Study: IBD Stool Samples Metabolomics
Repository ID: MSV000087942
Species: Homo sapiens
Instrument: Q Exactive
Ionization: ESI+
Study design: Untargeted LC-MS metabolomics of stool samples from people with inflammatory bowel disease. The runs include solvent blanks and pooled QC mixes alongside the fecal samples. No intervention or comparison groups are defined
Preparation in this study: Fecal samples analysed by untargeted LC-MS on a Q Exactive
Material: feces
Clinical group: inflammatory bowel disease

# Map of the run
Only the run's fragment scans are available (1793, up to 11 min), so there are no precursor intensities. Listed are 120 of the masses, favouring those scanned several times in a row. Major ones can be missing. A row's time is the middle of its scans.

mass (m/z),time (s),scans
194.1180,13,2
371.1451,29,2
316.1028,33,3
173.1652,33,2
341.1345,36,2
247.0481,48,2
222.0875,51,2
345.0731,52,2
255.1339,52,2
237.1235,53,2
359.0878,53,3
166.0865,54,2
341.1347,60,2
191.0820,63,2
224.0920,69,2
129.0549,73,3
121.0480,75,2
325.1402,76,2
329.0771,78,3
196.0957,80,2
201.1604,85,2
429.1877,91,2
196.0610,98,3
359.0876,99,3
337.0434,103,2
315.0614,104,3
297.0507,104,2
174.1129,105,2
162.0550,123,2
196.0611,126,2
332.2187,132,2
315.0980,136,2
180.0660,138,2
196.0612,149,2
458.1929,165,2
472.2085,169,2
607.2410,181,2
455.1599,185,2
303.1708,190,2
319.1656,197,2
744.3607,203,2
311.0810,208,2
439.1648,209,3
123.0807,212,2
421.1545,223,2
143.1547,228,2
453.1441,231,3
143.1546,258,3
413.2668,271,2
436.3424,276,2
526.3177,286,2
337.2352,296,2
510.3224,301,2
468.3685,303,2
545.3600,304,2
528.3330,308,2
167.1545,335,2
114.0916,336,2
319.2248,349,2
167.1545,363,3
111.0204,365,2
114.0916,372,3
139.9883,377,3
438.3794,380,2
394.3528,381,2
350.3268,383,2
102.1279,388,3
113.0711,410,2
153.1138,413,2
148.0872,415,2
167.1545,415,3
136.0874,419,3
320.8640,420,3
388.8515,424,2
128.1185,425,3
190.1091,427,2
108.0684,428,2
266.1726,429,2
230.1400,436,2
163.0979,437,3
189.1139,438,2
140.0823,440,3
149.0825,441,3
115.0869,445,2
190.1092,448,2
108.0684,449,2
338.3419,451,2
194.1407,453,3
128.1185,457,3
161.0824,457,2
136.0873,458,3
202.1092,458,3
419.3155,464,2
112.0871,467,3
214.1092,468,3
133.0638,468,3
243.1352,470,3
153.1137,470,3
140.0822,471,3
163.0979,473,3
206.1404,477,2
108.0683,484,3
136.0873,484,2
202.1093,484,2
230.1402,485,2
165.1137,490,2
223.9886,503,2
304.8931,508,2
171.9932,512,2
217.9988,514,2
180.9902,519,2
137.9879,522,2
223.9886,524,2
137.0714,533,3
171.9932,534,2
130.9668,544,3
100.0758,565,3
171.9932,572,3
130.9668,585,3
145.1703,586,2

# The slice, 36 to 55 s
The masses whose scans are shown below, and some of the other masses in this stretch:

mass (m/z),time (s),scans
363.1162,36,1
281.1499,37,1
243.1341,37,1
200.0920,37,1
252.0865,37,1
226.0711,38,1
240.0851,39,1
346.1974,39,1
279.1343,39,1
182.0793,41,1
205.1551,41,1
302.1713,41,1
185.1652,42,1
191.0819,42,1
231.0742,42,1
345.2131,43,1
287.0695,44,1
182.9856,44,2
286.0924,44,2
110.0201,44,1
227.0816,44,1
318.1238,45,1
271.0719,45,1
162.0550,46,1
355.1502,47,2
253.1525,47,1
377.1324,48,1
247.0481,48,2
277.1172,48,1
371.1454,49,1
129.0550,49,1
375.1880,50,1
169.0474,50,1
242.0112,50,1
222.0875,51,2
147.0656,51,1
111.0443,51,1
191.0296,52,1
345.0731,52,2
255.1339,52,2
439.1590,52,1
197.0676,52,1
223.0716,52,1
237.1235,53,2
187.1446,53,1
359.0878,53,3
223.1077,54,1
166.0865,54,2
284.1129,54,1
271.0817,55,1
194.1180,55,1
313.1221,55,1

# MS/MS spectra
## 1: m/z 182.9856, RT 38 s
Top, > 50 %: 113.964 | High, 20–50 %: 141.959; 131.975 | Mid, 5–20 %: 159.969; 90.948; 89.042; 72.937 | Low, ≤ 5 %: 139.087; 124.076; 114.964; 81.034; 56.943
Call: Likely inorganic or metal-containing ion. (p = 0.80)

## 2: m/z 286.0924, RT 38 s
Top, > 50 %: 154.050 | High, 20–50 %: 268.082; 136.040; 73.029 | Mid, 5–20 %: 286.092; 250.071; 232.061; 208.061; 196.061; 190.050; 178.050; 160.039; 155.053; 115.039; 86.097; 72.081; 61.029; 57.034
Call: Ion C12H16NO7+, likely [M+H]+ of C12H15NO7; structure open. (p = 0.99). Class: Benzene and substituted derivatives.
Assigned peaks: m/z 286.092 C12H16NO7+ precursor | m/z 268.082 C12H14NO6+ loss of H2O | m/z 250.071 C12H12NO5+ loss of 2 H2O | m/z 232.061 C12H10NO4+ loss of 3 H2O | m/z 208.061 C10H10NO4+ loss of C2H6O3 | m/z 196.061 C9H10NO4+ loss of C3H6O3 | m/z 190.050 C10H8NO3+ | m/z 178.050 C9H8NO3+ | m/z 160.039 C9H6NO2+ | m/z 154.050 C7H8NO3+ | m/z 136.040 C7H6NO2+ | m/z 115.039 C5H7O3+ | m/z 86.097 C5H12N+ | m/z 73.029 C3H5O2+ | m/z 72.081 C4H10N+ | m/z 61.029 C2H5O2+ | m/z 57.034 C3H5O+
Possible structures for C12H15NO7 [M+H]+ (probability): O=C(O)c1ccc(O)c(NC2OCC(O)C(O)C2O)c1 (in silico), p=0.12 | none of these, p=0.88

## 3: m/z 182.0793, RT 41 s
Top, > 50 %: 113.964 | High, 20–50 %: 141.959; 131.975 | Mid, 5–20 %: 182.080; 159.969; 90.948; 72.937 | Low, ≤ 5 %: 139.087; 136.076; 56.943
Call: Ion formula C7H13NNaO3+; adduct and structure open. Another ion of the same compound would help confirm this. Some main peaks are unassigned, so the spectrum may be mixed.

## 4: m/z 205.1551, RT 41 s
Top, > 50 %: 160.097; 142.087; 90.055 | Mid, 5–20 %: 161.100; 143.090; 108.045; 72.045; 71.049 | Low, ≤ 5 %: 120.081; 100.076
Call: Ion C9H21N2O3+, likely [M+NH4]+ of C9H17NO3; structure open. (p = 0.99).
Assigned peaks: m/z 160.097 C7H14NO3+ loss of C2H7N | m/z 142.087 C7H12NO2+ | m/z 108.045 C6H6NO+ | m/z 100.076 C5H10NO+ | m/z 90.055 C3H8NO2+ | m/z 72.045 C3H6NO+ | m/z 71.049 C4H7O+

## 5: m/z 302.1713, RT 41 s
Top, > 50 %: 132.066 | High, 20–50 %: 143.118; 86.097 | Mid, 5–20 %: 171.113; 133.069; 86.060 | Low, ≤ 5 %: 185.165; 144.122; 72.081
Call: Ion C13H24N3O5+, likely [M+H]+ of C13H23N3O5; structure open. (p = 1.00). Class: Carboxylic acids and derivatives.
Assigned peaks: m/z 171.113 C8H15N2O2+ | m/z 143.118 C7H15N2O+ | m/z 132.066 C5H10NO3+ | m/z 86.097 C5H12N+ | m/z 86.060 C4H8NO+
Possible structures for C13H23N3O5 [M+H]+ (probability): CC(C)CC(NC(=O)CN)C(=O)N1CC(O)CC1C(=O)O, p=0.27 | CCC(C)C(NC(=O)CN)C(=O)N1CC(O)CC1C(=O)O (in silico), p=0.06 | none of these, p=0.67

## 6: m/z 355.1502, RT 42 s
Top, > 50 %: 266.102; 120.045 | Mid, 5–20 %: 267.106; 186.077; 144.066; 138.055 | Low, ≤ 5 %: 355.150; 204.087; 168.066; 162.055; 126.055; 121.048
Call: Ion C16H23N2O7+, likely [M+H]+ of C16H22N2O7; structure open. (p = 0.83). Class: Benzene and substituted derivatives.
Assigned peaks: m/z 355.150 C16H23N2O7+ precursor | m/z 266.102 C13H16NO5+ loss of C3H7NO2 | m/z 204.087 C8H14NO5+ | m/z 186.077 C8H12NO4+ | m/z 144.066 C6H10NO3+ | m/z 138.055 C7H8NO2+ | m/z 120.045 C7H6NO+
Possible structures for C16H22N2O7 [M+H]+ (probability): CC(NC(=O)c1ccc(NC2OC(C)C(O)C(O)C2O)cc1)C(=O)O (in silico), p=0.15 | none of these, p=0.85

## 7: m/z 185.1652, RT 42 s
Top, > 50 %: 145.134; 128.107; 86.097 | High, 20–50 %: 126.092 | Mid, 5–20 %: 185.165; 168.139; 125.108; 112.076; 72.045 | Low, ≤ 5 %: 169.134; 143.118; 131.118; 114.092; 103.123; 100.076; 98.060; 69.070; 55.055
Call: Tentative composition C10H21N2O+. (p = 0.86).
Assigned peaks: m/z 185.165 C10H21N2O+ precursor | m/z 168.139 C10H18NO+ loss of NH3 | m/z 145.134 C7H17N2O+ loss of C3H4 | m/z 128.107 C7H14NO+ loss of C3H7N | m/z 126.092 C7H12NO+ loss of C3H9N | m/z 125.108 C7H13N2+ loss of C3H8O | m/z 112.076 C6H10NO+ loss of C4H11N | m/z 86.097 C5H12N+ loss of C5H9NO | m/z 72.045 C3H6NO+ | m/z 69.070 C5H9+

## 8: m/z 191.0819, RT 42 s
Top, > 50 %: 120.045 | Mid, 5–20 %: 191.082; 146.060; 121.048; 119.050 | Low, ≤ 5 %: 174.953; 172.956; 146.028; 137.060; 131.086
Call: [M+H]+ of C10H10N2O2; best candidate, uncertain: 3-methyl-3,4-dihydro-1H-1,4-benzodiazepine-2,5-dione, CC1NC(=O)c2ccccc2NC1=O. (p = 0.55).
Assigned peaks: m/z 191.082 C10H11N2O2+ precursor | m/z 146.060 C9H8NO+ loss of CH3NO | m/z 120.045 C7H6NO+ loss of C3H5NO | m/z 119.050 C8H7O+ loss of C2H4N2O
Possible structures for C10H10N2O2 [M+H]+ (probability): 3-methyl-3,4-dihydro-1H-1,4-benzodiazepine-2,5-dione, CC1NC(=O)c2ccccc2NC1=O, p=0.55 | none of these, p=0.45

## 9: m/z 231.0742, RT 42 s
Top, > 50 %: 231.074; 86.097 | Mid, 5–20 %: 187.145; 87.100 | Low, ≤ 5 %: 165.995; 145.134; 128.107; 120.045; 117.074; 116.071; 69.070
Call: Tentative composition C10H12N2NaO3+. Another ion of the same compound would help confirm this.

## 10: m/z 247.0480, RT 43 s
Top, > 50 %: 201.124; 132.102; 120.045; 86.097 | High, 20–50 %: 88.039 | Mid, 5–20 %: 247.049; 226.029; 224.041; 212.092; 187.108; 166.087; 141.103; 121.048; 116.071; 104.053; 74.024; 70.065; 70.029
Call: By mass alone: 116.071 C5H10NO2+, 88.039 C3H6NO2+, 74.024 C2H4NO2+, 70.065 C4H8N+, 70.029 C3H4NO+.

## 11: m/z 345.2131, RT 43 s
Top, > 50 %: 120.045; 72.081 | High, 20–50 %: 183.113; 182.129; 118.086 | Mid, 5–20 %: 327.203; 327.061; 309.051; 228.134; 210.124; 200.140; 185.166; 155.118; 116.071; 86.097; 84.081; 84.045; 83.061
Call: Tentatively Gln-Val-Val, CC(C)C(NC(=O)C(NC(=O)C(N)CCC(N)=O)C(C)C)C(=O)O or a related isomer (C15H28N4O5, [M+H]+). (p = 0.50).
Assigned peaks: m/z 327.203 C15H27N4O4+ loss of H2O | m/z 228.134 C10H18N3O3+ | m/z 210.124 C10H16N3O2+ | m/z 200.140 C9H18N3O2+ | m/z 185.166 C10H21N2O+ | m/z 183.113 C9H15N2O2+ | m/z 182.129 C9H16N3O+ | m/z 155.118 C8H15N2O+ | m/z 120.045 C7H6NO+ | m/z 118.086 C5H12NO2+ | m/z 116.071 C5H10NO2+ | m/z 86.097 C5H12N+ | m/z 84.081 C5H10N+ | m/z 84.045 C4H6NO+ | m/z 83.061 C4H7N2+ | m/z 72.081 C4H10N+
Possible structures for C15H28N4O5 [M+H]+ (probability): Gln-Val-Val, CC(C)C(NC(=O)C(NC(=O)C(N)CCC(N)=O)C(C)C)C(=O)O, p=0.39 | none of these, p=0.61

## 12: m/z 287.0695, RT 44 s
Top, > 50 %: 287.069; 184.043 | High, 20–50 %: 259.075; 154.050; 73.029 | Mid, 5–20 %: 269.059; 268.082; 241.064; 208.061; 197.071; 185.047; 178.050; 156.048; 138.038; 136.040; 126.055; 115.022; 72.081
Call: Ion formula C11H15N2O5S+; adduct and structure open. (p = 0.99).
Assigned peaks: m/z 287.069 C11H15N2O5S+ precursor | m/z 269.059 C11H13N2O4S+ loss of H2O | m/z 259.075 C10H15N2O4S+ loss of CO | m/z 241.064 C10H13N2O3S+ loss of CH2O2 | m/z 208.061 C10H10NO4+ loss of CH5NOS | m/z 184.043 C8H10NO2S+ | m/z 178.050 C9H8NO3+ | m/z 156.048 C7H10NOS+ | m/z 154.050 C7H8NO3+ | m/z 138.038 C7H8NS+ | m/z 136.040 C7H6NO2+ | m/z 126.055 C6H8NO2+ | m/z 115.022 C5H7OS+ | m/z 73.029 C3H5O2+ | m/z 72.081 C4H10N+

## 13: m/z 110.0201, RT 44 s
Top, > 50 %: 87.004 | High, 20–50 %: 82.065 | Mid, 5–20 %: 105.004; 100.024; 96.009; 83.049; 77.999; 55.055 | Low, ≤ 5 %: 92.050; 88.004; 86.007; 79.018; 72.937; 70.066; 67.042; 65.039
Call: Likely inorganic or metal-containing ion. (p = 0.91)

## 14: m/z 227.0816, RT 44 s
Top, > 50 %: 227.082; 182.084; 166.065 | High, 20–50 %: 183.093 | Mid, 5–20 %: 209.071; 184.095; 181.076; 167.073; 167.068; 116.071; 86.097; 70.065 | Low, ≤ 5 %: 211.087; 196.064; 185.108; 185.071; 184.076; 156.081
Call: Ion C13H11N2O2+, likely [M+H]+ of C13H10N2O2; structure open. (p = 0.98). Class: Indoles and derivatives.
Assigned peaks: m/z 227.082 C13H11N2O2+ precursor | m/z 209.071 C13H9N2O+ loss of H2O | m/z 185.071 C11H9N2O+ loss of C2H2O | m/z 184.076 C12H10NO+ loss of HNCO | m/z 183.093 C12H11N2+ loss of CO2 | m/z 182.084 C12H10N2+• | m/z 181.076 C12H9N2+ loss of CH2O2 | m/z 167.073 C12H9N+• | m/z 166.065 C12H8N+ loss of CH3NO2
Possible structures for C13H10N2O2 [M+H]+ (probability): 3,6-dihydroazepino[4,5-b]indole-9-carboxylic acid, O=C(O)c1ccc2[nH]c3c(c2c1)C=CNC=C3, p=0.14 | Nc1ccc2[nH]c3ccc(C(=O)O)cc3c2c1 (in silico), p=0.07 | 7-amino-9H-carbazole-2-carboxylic acid, Nc1ccc2c(c1)[nH]c1cc(C(=O)O)ccc12, p=0.06 | 1-amino-9H-carbazole-3-carboxylic acid, Nc1cc(C(=O)O)cc2c1[nH]c1ccccc12, p=0.05 | none of these, p=0.68

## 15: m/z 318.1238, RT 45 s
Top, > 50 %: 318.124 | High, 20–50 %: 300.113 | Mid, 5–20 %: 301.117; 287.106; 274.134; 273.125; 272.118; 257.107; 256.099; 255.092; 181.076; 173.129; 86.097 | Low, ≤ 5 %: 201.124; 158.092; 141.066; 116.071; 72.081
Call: Ion formula C19H16N3O2+; adduct and structure open. (p = 0.97).
Assigned peaks: m/z 318.124 C19H16N3O2+ precursor | m/z 300.113 C19H14N3O+ loss of H2O | m/z 287.106 C18H13N3O+• | m/z 274.134 C18H16N3+ loss of CO2 | m/z 272.118 C18H14N3+ loss of CH2O2 | m/z 257.107 C18H13N2+ loss of CH3NO2 | m/z 256.099 C18H12N2+• | m/z 255.092 C18H11N2+ loss of CH5NO2 | m/z 181.076 C12H9N2+ | m/z 141.066 C6H9N2O2+

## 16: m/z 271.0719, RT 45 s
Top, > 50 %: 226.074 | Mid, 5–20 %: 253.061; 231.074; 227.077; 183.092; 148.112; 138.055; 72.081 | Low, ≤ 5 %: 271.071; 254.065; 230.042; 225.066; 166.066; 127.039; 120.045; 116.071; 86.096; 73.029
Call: Ion C14H11N2O4+, likely [M+H]+ of C14H10N2O4; structure open. (p = 0.79).
Assigned peaks: m/z 271.071 C14H11N2O4+ precursor | m/z 253.061 C14H9N2O3+ loss of H2O | m/z 226.074 C13H10N2O2+• | m/z 183.092 C12H11N2+ loss of C2O4 | m/z 166.066 C12H8N+ | m/z 120.045 C7H6NO+

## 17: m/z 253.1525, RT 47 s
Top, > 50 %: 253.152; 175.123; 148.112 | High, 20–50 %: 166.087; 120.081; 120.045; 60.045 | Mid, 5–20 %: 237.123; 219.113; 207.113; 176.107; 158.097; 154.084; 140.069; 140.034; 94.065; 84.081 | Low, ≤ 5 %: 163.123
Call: Ion C11H22N2NaO3+, likely [M+Na]+ of C11H22N2O3; structure open. (p = 0.77). Class: Carboxylic acids and derivatives.
Assigned peaks: m/z 253.152 C11H22N2NaO3+ precursor | m/z 176.107 C11H14NO+ | m/z 175.123 C11H15N2+ | m/z 166.087 C9H12NO2+ | m/z 163.123 C10H15N2+ | m/z 158.097 C11H12N+ | m/z 154.084 C6H13NNaO2+ loss of C5H9NO | m/z 148.112 C10H14N+ | m/z 140.069 C5H11NNaO2+ | m/z 120.081 C8H10N+ | m/z 120.045 C7H6NO+ | m/z 94.065 C6H8N+ | m/z 84.081 C5H10N+ | m/z 60.045 C2H6NO+

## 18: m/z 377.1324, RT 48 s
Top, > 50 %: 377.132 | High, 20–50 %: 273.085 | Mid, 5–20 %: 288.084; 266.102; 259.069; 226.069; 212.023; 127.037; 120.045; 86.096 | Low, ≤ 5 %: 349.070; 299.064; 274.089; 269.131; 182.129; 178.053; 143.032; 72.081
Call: Appears at about the same time as scan 6, and together they fit one molecule, C16H22N2O7, as [M+H]+ there and [M+Na]+ here. That would make the ion C16H22N2NaO7+.
Assigned peaks: m/z 377.132 C16H22N2NaO7+ precursor | m/z 288.084 C13H15NNaO5+ loss of C3H7NO2 | m/z 273.085 C12H14N2NaO4+ | m/z 266.102 C13H16NO5+ | m/z 259.069 C11H12N2NaO4+ | m/z 226.069 C8H13NNaO5+ | m/z 143.032 C4H8NaO4+ | m/z 127.037 C4H8NaO3+ | m/z 120.045 C7H6NO+ | m/z 86.096 C5H12N+ | m/z 72.081 C4H10N+

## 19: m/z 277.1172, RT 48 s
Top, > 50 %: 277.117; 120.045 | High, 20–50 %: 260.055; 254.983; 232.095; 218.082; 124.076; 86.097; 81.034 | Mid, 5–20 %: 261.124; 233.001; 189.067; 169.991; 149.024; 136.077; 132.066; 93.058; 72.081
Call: Neutral losses: CH3NO to 232.095. By mass alone: 136.077 C8H10NO+, 132.066 C5H10NO3+, 124.076 C7H10NO+, 86.097 C5H12N+, 81.034 C5H5O+, 72.081 C4H10N+.

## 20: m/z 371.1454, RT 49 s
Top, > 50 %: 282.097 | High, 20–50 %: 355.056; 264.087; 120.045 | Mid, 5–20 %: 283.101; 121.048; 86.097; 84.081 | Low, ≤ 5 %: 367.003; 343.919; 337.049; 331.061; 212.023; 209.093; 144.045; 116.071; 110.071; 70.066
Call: Ion C16H23N2O8+, likely [M+H]+ of C16H22N2O8; structure open. (p = 0.96).
Assigned peaks: m/z 282.097 C13H16NO6+ loss of C3H7NO2 | m/z 264.087 C13H14NO5+ | m/z 144.045 C9H6NO+ | m/z 120.045 C7H6NO+ | m/z 86.097 C5H12N+ | m/z 84.081 C5H10N+
Possible structures for C16H22N2O8 [M+H]+ (probability): CC(NC(=O)c1ccc(NC2OC(CO)C(O)C(O)C2O)cc1)C(=O)O (in silico), p=0.21 | none of these, p=0.79

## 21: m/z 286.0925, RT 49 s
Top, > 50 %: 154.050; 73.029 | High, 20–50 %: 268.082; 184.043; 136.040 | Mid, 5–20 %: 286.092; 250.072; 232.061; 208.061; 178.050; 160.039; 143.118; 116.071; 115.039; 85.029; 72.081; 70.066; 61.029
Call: Ion C12H16NO7+, likely [M+H]+ of C12H15NO7; structure open. (p = 0.97). Class: Benzene and substituted derivatives.
Assigned peaks: m/z 286.092 C12H16NO7+ precursor | m/z 268.082 C12H14NO6+ loss of H2O | m/z 250.072 C12H12NO5+ loss of 2 H2O | m/z 232.061 C12H10NO4+ loss of 3 H2O | m/z 208.061 C10H10NO4+ loss of C2H6O3 | m/z 178.050 C9H8NO3+ | m/z 160.039 C9H6NO2+ | m/z 154.050 C7H8NO3+ | m/z 136.040 C7H6NO2+ | m/z 116.071 C5H10NO2+ | m/z 115.039 C5H7O3+ | m/z 85.029 C4H5O2+ | m/z 73.029 C3H5O2+ | m/z 72.081 C4H10N+ | m/z 70.066 C4H8N+ | m/z 61.029 C2H5O2+
Possible structures for C12H15NO7 [M+H]+ (probability): O=C(O)c1ccc(O)c(NC2OCC(O)C(O)C2O)c1 (in silico), p=0.12 | none of these, p=0.88

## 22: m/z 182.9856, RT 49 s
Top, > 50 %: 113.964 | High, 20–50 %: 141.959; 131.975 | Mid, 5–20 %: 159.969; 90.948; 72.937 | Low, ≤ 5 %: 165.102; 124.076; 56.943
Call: Likely inorganic or metal-containing ion. (p = 0.80)

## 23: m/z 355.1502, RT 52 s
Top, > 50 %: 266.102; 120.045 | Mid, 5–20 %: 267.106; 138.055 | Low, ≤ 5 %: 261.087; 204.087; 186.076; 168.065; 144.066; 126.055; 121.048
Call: Ion C16H23N2O7+, likely [M+H]+ of C16H22N2O7; structure open. (p = 0.83). Class: Benzene and substituted derivatives.
Assigned peaks: m/z 266.102 C13H16NO5+ loss of C3H7NO2 | m/z 138.055 C7H8NO2+ | m/z 120.045 C7H6NO+
Possible structures for C16H22N2O7 [M+H]+ (probability): CC(NC(=O)c1ccc(NC2OC(C)C(O)C(O)C2O)cc1)C(=O)O (in silico), p=0.15 | none of these, p=0.85

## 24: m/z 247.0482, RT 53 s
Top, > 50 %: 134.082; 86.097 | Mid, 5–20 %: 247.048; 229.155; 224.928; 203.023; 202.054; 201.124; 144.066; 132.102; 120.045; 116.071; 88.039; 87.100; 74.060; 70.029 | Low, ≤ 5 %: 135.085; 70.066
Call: Tentative composition C10H12KN2O3+.

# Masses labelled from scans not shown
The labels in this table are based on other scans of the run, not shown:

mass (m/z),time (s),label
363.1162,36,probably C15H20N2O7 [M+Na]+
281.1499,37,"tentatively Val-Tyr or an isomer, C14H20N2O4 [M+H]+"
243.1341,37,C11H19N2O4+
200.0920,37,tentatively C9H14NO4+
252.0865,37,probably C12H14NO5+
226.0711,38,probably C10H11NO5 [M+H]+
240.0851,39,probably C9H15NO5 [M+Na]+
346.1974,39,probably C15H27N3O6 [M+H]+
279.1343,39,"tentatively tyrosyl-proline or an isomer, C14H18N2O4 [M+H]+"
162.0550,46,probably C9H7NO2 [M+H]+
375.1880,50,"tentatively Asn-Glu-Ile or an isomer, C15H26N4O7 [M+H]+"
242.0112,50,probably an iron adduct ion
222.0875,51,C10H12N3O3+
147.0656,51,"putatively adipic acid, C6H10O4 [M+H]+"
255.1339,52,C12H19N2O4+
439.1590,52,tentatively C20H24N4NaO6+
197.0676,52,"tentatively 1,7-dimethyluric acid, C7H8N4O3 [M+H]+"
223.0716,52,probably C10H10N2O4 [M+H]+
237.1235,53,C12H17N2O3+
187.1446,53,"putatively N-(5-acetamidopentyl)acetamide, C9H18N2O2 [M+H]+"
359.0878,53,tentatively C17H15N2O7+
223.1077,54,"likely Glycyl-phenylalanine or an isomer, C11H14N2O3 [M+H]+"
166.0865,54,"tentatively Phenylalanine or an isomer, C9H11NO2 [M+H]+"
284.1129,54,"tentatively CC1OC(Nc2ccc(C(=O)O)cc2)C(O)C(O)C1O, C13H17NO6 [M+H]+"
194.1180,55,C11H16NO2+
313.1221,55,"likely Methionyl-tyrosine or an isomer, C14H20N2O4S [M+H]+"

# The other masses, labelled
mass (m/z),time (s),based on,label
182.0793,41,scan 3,probably C7H13NNaO3+ (the spectrum may be mixed)
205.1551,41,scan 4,probably C9H17NO3 [M+NH4]+
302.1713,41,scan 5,probably C13H23N3O5 [M+H]+
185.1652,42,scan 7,tentatively C10H21N2O+
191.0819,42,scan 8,"tentatively 3-methyl-3,4-dihydro-1H-1,4-benzodiazepine-2,5-dione, C10H10N2O2 [M+H]+"
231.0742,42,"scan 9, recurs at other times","tentatively C10H12N2NaO3+ (perhaps background, or a peak's tail)"
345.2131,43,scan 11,"tentatively Gln-Val-Val or an isomer, C15H28N4O5 [M+H]+"
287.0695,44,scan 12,C11H15N2O5S+
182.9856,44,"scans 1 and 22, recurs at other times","probably an inorganic or metal-containing ion (perhaps background, or a peak's tail)"
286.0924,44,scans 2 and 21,probably C12H15NO7 [M+H]+
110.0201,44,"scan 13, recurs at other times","probably an inorganic or metal-containing ion (perhaps background, or a peak's tail)"
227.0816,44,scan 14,probably C13H10N2O2 [M+H]+
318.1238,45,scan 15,C19H16N3O2+
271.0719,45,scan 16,probably C14H10N2O4 [M+H]+
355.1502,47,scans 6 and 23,probably C16H22N2O7 [M+H]+
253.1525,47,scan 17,probably C11H22N2O3 [M+Na]+
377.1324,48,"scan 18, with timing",probably [M+Na]+ of the molecule that gives 355.1502 (C16H22N2O7)
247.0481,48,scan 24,tentatively C10H12KN2O3+
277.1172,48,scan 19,unlabelled
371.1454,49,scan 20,probably C16H22N2O8 [M+H]+
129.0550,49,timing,probably [M+H-H2O]+ of the molecule that gives 147.0656 (putatively adipic acid)
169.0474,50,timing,probably [M+Na]+ of the molecule that gives 147.0656 (putatively adipic acid)
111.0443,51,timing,probably [M+H-2H2O]+ of the molecule that gives 147.0656 (putatively adipic acid)
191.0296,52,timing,probably [M+2Na-H]+ of the molecule that gives 147.0656 (putatively adipic acid)
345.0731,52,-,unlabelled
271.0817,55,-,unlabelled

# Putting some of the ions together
- At 47 s, 2 masses probably come from one molecule, C16H22N2O7: 355.1502 [M+H]+ and 377.1324 [M+Na]+.
- At 51 s, 5 masses probably come from one molecule, putatively adipic acid (C6H10O4): 147.0656 [M+H]+, 169.0474 [M+Na]+, 129.0550 [M+H-H2O]+, 111.0443 [M+H-2H2O]+ and 191.0296 [M+2Na-H]+.